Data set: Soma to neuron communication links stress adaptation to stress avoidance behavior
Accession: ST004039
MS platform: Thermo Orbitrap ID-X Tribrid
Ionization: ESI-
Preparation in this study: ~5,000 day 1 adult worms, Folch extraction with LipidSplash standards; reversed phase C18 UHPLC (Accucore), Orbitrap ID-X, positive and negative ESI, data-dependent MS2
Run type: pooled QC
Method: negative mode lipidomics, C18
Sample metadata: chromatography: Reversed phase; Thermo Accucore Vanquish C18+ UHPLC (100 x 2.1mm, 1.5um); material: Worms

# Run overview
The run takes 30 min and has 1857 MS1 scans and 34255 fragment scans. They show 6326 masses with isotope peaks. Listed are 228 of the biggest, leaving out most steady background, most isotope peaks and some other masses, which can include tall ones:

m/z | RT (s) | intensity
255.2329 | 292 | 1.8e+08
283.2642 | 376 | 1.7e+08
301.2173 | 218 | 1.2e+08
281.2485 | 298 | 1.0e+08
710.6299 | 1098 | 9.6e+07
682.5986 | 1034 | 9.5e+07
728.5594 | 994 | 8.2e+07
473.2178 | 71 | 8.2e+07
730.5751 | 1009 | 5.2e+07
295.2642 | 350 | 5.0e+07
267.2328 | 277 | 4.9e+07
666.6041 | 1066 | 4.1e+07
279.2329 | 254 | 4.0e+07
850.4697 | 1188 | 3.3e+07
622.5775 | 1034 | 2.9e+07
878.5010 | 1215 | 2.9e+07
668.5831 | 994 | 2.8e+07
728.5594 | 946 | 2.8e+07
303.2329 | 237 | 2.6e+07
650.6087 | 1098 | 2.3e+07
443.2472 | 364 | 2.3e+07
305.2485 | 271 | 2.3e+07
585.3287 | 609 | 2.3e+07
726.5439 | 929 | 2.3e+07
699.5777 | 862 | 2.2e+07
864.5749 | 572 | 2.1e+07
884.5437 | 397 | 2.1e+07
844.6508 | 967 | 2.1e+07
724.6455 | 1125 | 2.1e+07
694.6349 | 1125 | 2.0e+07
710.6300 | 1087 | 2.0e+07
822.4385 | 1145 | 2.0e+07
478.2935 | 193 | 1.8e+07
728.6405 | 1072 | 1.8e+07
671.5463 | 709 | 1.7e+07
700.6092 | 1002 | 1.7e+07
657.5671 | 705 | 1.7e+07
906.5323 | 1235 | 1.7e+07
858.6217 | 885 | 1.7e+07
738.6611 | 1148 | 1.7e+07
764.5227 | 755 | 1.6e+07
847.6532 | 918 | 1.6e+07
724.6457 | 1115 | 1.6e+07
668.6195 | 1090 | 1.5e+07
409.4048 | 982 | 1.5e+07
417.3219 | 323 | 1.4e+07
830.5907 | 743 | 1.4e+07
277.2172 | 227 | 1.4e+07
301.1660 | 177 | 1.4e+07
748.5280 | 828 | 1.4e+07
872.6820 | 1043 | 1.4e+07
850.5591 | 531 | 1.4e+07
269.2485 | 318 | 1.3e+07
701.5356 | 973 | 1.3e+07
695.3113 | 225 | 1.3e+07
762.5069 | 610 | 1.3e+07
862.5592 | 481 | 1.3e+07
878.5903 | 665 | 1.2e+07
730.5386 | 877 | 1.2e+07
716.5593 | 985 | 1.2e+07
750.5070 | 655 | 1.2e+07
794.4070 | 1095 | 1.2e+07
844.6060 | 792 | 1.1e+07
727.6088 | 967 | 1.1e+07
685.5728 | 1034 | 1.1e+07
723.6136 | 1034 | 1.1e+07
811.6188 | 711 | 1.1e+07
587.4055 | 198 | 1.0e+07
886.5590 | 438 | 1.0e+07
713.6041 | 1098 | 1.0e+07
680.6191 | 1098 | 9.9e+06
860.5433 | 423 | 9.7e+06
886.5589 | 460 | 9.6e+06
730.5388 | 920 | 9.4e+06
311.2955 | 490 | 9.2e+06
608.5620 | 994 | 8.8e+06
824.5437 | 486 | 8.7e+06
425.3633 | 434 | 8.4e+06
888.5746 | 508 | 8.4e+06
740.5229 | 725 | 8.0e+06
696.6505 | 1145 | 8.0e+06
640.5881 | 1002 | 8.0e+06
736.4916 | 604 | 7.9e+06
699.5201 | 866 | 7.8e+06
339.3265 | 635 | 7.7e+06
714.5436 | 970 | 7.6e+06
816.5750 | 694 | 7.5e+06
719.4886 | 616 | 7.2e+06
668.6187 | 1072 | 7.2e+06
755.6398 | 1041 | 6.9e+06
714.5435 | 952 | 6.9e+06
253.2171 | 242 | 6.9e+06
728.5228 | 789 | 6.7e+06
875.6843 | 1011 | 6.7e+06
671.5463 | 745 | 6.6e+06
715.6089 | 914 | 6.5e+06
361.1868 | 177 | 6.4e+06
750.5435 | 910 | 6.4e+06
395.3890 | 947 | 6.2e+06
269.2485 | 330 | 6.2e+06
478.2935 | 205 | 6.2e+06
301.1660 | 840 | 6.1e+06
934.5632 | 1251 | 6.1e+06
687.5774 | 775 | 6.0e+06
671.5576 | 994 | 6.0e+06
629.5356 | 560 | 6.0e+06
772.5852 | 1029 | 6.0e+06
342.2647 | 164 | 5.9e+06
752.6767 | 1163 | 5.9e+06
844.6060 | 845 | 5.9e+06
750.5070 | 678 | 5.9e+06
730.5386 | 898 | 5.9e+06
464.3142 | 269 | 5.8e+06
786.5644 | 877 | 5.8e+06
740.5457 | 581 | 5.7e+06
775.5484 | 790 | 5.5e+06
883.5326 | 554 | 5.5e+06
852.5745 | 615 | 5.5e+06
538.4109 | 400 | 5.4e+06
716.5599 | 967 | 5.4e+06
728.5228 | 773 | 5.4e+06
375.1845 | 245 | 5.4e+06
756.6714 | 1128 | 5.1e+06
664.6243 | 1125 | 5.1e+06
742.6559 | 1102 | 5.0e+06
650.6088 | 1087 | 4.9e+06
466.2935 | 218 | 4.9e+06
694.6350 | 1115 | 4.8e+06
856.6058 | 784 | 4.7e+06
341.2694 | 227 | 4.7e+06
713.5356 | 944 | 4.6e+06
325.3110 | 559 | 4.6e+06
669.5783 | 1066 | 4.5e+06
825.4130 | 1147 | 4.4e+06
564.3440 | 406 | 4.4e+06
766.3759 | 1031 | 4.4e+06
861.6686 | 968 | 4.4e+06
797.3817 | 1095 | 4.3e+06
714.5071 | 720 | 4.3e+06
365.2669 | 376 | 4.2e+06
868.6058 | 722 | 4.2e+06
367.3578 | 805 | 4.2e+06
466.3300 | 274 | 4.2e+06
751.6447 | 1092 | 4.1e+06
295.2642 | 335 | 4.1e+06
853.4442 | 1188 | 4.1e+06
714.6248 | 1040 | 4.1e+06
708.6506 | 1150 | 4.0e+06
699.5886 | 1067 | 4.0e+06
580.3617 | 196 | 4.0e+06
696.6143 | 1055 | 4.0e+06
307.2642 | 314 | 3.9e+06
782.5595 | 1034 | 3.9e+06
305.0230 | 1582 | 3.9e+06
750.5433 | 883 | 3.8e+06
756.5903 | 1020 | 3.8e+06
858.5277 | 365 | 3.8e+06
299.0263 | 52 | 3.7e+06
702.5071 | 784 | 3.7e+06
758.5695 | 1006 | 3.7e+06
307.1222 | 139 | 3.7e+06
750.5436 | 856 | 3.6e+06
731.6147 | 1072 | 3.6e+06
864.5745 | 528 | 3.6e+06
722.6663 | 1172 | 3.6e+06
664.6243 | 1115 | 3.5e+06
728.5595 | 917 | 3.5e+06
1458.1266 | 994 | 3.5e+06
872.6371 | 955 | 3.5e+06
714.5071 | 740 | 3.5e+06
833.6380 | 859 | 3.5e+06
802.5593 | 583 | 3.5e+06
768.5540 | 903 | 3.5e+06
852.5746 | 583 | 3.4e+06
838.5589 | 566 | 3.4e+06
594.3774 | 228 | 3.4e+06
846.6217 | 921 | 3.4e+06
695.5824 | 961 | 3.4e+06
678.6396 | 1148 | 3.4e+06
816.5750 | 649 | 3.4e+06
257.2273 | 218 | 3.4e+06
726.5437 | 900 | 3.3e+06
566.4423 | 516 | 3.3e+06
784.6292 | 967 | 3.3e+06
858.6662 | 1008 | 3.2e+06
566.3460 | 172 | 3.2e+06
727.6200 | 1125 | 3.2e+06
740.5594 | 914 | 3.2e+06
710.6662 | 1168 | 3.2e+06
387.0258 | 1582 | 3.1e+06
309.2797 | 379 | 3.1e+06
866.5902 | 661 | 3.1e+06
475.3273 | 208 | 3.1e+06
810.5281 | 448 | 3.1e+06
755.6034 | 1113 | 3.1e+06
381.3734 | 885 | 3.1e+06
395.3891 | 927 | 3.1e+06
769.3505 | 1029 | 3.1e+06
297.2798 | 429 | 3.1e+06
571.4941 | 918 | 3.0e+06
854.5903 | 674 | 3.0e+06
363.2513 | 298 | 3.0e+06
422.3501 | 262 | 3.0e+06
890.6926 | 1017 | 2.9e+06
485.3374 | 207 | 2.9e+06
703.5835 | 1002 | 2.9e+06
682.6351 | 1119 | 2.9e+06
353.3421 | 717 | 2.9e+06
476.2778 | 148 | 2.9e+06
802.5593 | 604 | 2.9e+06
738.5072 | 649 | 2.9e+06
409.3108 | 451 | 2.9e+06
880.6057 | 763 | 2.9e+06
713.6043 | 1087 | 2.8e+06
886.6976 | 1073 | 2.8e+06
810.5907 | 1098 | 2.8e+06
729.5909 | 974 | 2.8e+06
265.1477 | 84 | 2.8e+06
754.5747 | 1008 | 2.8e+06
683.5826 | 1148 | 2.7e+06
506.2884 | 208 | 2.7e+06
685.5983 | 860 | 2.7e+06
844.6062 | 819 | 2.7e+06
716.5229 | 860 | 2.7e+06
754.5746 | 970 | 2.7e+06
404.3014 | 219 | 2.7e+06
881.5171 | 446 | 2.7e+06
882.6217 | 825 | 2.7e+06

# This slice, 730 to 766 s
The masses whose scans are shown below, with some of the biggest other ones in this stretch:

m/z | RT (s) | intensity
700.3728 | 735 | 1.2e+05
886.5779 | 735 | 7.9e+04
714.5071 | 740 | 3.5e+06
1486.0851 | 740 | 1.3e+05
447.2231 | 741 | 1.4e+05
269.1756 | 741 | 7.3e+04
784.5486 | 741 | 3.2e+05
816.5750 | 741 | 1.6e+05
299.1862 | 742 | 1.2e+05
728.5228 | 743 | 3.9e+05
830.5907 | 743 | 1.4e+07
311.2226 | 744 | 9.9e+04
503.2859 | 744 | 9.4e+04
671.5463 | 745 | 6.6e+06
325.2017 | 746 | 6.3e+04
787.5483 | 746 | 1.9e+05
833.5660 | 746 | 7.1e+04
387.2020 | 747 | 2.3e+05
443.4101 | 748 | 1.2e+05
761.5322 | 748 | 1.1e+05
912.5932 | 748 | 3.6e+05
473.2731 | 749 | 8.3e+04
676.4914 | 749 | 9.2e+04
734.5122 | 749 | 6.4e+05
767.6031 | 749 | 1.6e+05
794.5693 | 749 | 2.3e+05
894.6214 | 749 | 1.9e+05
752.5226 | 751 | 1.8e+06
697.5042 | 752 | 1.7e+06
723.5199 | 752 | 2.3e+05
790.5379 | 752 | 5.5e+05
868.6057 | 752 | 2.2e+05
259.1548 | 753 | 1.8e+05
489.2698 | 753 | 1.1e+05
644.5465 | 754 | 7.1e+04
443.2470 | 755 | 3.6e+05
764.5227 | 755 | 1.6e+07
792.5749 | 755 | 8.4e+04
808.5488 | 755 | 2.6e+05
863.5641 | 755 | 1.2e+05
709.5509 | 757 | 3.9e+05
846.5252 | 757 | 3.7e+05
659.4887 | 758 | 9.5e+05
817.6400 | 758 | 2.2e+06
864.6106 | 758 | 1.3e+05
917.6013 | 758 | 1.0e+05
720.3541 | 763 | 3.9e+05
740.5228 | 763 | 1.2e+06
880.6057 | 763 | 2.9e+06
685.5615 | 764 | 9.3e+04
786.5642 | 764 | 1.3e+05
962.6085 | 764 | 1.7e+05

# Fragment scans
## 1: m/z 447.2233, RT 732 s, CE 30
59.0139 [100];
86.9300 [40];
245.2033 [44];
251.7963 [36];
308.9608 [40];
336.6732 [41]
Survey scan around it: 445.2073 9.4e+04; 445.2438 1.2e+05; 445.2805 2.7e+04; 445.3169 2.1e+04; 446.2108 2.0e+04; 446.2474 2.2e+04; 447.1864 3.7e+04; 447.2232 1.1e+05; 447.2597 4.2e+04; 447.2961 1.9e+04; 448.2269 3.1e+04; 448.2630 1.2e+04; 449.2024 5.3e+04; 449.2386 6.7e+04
The ion is C21H35O10-. A better scan would help confirm this. Much of the strong signal is not assigned to this ion.

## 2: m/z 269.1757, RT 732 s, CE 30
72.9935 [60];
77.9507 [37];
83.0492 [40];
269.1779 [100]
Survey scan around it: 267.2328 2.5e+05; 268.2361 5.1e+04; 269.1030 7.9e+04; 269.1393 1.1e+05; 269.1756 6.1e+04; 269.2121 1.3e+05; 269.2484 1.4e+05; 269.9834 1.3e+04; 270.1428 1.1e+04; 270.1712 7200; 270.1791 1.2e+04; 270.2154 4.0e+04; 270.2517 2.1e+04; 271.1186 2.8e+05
Best ion formula, uncertain: C15H25O4-. The spectrum may be mixed.

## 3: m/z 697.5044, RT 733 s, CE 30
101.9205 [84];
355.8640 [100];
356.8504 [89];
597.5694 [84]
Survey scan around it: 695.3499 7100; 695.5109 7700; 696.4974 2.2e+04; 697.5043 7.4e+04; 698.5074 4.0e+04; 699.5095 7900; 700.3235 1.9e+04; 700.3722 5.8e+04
Likely inorganic or metal-containing ion.

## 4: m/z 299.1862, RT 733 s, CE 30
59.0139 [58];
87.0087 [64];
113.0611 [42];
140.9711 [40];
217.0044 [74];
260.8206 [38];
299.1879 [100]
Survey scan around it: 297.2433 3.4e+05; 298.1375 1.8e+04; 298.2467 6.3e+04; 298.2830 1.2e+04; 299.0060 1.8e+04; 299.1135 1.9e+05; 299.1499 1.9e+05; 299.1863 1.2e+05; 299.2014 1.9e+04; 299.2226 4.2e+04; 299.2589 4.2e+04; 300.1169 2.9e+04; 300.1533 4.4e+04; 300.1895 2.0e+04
Best ion formula, uncertain: C16H27O5-. The spectrum may be mixed.
Peak formulas, by exact mass:
  59.0139 = C2H3O2-
  87.0087 = C3H3O3-
  113.0611 = C6H9O2-
  299.1879 = C16H27O5- precursor

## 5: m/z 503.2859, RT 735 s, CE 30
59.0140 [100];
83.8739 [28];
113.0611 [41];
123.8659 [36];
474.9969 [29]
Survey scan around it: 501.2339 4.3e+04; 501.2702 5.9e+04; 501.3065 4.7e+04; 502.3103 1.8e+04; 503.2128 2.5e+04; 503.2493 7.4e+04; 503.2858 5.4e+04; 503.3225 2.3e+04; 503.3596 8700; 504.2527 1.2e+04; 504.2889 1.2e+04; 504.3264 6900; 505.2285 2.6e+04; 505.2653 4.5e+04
Best ion formula, uncertain: C25H43O10-. This ion alone may not settle the call. The spectrum may be mixed.
Peak formulas, by exact mass:
  59.0140 = C2H3O2-
  113.0611 = C6H9O2-

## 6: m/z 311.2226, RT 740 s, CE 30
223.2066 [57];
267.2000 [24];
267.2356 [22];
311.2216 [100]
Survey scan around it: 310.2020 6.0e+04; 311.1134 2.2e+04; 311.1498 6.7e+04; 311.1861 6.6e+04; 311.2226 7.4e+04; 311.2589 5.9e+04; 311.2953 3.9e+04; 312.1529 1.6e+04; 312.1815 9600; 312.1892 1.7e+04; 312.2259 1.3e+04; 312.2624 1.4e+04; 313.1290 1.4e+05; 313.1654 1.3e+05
The ion is C18H31O4-.
Peak formulas, by exact mass:
  223.2066 = C15H27O-
  311.2216 = C18H31O4- precursor

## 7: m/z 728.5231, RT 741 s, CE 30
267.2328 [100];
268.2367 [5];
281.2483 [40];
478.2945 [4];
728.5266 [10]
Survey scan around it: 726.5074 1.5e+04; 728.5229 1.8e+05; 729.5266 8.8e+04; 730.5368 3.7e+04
Best ion formula, uncertain: C40H75NO8P-.
Peak formulas, by exact mass:
  267.2328 = C17H31O2-
  281.2483 = C18H33O2-
  478.2945 = C23H45NO7P-
  728.5266 = C40H75NO8P- precursor

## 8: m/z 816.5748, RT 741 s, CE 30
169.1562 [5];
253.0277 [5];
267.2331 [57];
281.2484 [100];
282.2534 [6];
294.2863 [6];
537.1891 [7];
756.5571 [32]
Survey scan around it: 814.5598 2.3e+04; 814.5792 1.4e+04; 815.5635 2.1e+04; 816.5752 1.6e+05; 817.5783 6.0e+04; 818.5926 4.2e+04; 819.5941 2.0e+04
Fragments are those of a phosphatidylcholine. Mass fits PC 17:1_18:1, C43H82NO8P, as [M+HCOO]-. Double-bond positions are not determined.
Peak formulas, by exact mass:
  253.0277 = C11H10O5P-
  267.2331 = C17H31O2-
  281.2484 = C18H33O2-

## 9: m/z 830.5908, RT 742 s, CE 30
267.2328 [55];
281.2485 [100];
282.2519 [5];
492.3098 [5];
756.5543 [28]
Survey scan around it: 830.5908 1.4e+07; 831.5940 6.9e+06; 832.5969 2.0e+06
Level 3: PC 17:1_18:1 | C43H82NO8P | [M+CH3COO]-. Chain lengths come from the fragments; sn-positions and double-bond positions are open.
Peak formulas, by exact mass:
  267.2328 = C17H31O2-
  281.2485 = C18H33O2-
  492.3098 = C24H47NO7P-
  756.5543 = C42H79NO8P-

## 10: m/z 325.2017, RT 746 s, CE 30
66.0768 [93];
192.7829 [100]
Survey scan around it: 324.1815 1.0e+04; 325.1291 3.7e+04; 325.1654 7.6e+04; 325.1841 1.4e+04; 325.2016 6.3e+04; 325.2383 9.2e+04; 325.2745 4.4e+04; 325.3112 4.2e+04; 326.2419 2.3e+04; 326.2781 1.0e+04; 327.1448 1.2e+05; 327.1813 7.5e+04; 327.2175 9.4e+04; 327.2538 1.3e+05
Best ion formula, uncertain: C18H29O5-. This ion alone may not settle the call. The spectrum may be mixed.

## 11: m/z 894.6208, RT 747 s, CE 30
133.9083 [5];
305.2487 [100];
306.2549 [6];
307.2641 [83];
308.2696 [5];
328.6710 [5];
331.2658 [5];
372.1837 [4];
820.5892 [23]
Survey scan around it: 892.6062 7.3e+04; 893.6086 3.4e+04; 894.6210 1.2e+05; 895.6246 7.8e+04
Level 3: PC 20:2_20:3 | C48H86NO8P | [M+CH3COO]-.
Peak formulas, by exact mass:
  305.2487 = C20H33O2-
  307.2641 = C20H35O2-

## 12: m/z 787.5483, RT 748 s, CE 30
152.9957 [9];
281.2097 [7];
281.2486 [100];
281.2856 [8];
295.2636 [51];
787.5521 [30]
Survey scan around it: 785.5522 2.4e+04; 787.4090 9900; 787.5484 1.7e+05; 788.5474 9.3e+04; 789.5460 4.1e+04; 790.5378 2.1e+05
[M-H]- of PG 18:1_19:1, C43H81O10P (rule-based lipid annotation).
Peak formulas, by exact mass:
  152.9957 = C3H6O5P-
  281.2486 = C18H33O2-
  281.2856 = C19H37O-
  295.2636 = C19H35O2-
  787.5521 = C43H80O10P- precursor

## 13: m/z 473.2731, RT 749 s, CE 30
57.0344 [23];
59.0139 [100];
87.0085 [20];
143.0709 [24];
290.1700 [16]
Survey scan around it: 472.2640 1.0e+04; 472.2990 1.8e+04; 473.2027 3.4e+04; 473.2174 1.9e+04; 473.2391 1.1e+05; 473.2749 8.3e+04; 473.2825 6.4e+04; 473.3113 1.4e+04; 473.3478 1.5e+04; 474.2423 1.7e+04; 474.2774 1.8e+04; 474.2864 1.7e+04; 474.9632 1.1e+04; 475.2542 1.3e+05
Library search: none. No formula scored well. The spectrum may be mixed.

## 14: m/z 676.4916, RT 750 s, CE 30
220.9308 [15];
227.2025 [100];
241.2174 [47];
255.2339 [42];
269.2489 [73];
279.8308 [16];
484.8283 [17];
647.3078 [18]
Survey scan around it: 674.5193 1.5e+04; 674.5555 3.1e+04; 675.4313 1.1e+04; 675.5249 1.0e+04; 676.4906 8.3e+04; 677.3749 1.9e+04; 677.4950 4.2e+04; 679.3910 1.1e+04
C36H71NO8P-; most likely C36H72NO8P as [M-H]-. No structure assigned. Class: Glycerophospholipids.
Peak formulas, by exact mass:
  227.2025 = C14H27O2-
  241.2174 = C15H29O2-
  255.2339 = C16H31O2-
  269.2489 = C17H33O2-

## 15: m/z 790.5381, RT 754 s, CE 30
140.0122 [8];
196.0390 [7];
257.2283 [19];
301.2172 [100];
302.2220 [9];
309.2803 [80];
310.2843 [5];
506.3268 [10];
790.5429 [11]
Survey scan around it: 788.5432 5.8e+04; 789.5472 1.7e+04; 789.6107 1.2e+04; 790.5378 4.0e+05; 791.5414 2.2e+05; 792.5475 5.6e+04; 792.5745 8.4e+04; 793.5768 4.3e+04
Fragments are those of a phosphatidylethanolamine. Mass fits PE 20:1_20:5, C45H78NO8P, as [M-H]-.
Peak formulas, by exact mass:
  140.0122 = C2H7NO4P-
  257.2283 = C19H29-
  301.2172 = C20H29O2-
  309.2803 = C20H37O2-
  790.5429 = C45H77NO8P- precursor

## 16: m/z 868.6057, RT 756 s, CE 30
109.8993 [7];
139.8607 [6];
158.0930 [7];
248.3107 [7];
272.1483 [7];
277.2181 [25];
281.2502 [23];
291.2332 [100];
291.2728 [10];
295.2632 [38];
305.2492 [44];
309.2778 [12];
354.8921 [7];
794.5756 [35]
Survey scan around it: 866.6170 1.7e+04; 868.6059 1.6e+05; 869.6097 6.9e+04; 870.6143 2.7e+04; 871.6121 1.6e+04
C48H87NO10P-; most likely C46H84NO8P as [M+CH3COO]-. No structure assigned. Class: Glycerophospholipids.
Peak formulas, by exact mass:
  277.2181 = C18H29O2-
  291.2332 = C19H31O2-
  295.2632 = C19H35O2-
  305.2492 = C20H33O2-

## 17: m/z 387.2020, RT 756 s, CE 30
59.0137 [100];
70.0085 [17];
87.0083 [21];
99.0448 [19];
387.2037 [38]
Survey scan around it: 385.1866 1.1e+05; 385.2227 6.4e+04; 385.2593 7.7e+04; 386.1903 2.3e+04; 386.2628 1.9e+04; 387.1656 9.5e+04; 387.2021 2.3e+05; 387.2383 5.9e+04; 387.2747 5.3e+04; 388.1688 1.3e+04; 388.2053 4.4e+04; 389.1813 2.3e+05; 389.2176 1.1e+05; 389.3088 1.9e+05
The ion is C19H31O8-.
Peak formulas, by exact mass:
  59.0137 = C2H3O2-
  87.0083 = C3H3O3-
  99.0448 = C5H7O2-
  387.2037 = C19H31O8- precursor

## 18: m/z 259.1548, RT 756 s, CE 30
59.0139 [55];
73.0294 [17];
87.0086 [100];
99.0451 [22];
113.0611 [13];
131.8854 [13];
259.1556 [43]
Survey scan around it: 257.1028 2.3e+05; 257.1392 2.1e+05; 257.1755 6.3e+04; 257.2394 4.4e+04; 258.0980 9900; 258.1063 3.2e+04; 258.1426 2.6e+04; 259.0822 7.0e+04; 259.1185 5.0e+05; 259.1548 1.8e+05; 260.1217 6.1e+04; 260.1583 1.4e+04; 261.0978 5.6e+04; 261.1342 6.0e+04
The ion is C13H23O5-.
Peak formulas, by exact mass:
  59.0139 = C2H3O2-
  73.0294 = C3H5O2-
  87.0086 = C3H3O3-
  99.0451 = C5H7O2-
  113.0611 = C6H9O2-
  259.1556 = C13H23O5- precursor

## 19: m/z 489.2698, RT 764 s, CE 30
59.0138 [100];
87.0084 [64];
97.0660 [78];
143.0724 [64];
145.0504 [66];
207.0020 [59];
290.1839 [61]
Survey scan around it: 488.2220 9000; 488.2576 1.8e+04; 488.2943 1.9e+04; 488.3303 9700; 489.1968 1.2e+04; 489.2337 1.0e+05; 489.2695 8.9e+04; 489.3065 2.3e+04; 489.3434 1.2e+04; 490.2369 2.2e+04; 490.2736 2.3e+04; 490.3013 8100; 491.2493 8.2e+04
Best ion formula, uncertain: C24H41O10-. A better scan would help confirm this. The spectrum may be mixed.
Peak formulas, by exact mass:
  59.0138 = C2H3O2-
  87.0084 = C3H3O3-
  97.0660 = C6H9O-
  145.0504 = C6H9O4-

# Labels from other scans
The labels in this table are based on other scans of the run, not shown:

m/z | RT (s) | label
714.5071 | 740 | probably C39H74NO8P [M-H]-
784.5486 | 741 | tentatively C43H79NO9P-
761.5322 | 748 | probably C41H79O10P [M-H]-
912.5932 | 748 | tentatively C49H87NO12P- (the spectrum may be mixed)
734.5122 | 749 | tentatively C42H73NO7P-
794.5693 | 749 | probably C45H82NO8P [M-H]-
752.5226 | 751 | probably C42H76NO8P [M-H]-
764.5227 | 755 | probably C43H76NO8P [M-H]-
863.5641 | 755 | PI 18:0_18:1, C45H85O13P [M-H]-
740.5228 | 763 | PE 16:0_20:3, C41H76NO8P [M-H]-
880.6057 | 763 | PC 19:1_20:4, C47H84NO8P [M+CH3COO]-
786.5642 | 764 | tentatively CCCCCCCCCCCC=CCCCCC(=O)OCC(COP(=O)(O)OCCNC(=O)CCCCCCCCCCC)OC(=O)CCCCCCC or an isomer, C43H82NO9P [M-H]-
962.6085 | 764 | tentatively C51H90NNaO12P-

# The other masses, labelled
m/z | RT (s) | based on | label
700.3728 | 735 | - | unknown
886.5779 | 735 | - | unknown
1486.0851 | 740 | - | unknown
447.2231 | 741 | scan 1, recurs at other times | probably C21H35O10- (the spectrum may be mixed) (perhaps background, or a peak's tail)
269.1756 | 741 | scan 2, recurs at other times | tentatively C15H25O4- (the spectrum may be mixed) (perhaps background, or a peak's tail)
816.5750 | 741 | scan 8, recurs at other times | PC 17:1_18:1, C43H82NO8P [M+HCOO]- (perhaps background, or a peak's tail)
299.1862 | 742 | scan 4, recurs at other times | tentatively C16H27O5- (the spectrum may be mixed) (perhaps background, or a peak's tail)
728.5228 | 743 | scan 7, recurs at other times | tentatively C40H75NO8P- (perhaps background, or a peak's tail)
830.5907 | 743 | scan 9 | PC 17:1_18:1, C43H82NO8P [M+CH3COO]-
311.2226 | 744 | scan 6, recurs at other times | C18H31O4- (perhaps background, or a peak's tail)
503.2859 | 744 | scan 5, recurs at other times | tentatively C25H43O10- (the spectrum may be mixed) (perhaps background, or a peak's tail)
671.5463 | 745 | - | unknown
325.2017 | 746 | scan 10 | tentatively C18H29O5- (the spectrum may be mixed)
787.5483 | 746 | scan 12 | PG 18:1_19:1 or its isomer BMP, C43H81O10P [M-H]-
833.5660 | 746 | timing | probably [M+NO3]- of the molecule that gives 830.5907 (PC 17:1_18:1)
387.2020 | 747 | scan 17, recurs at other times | C19H31O8- (perhaps background, or a peak's tail)
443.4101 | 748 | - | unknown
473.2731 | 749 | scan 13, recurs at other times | unknown (perhaps background, or a peak's tail)
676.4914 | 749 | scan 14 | probably C36H72NO8P [M-H]-
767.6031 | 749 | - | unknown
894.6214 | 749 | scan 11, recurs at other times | PC 20:2_20:3, C48H86NO8P [M+CH3COO]- (perhaps background, or a peak's tail)
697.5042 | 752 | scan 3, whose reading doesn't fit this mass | unknown
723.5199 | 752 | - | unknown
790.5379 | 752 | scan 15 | PE 20:1_20:5, C45H78NO8P [M-H]-
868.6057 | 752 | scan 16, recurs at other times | probably C46H84NO8P [M+CH3COO]- (perhaps background, or a peak's tail)
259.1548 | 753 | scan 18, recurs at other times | C13H23O5- (perhaps background, or a peak's tail)
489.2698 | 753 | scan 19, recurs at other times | tentatively C24H41O10- (the spectrum may be mixed) (perhaps background, or a peak's tail)
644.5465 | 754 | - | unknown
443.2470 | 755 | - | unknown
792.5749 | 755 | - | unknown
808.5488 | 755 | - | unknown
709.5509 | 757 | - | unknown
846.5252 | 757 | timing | probably [M-H+CH3COONa]- of the molecule that gives 764.5227 (C43H76NO8P)
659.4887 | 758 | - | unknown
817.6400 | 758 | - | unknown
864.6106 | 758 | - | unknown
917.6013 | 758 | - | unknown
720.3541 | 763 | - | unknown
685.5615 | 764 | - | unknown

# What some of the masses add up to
- At 743 s, 2 masses probably come from one molecule, PC 17:1_18:1 (C43H82NO8P): 830.5907 [M+CH3COO]- and 833.5660 [M+NO3]-.
- At 755 s, 2 masses probably come from one molecule, C43H76NO8P: 764.5227 [M-H]- and 846.5252 [M-H+CH3COONa]-.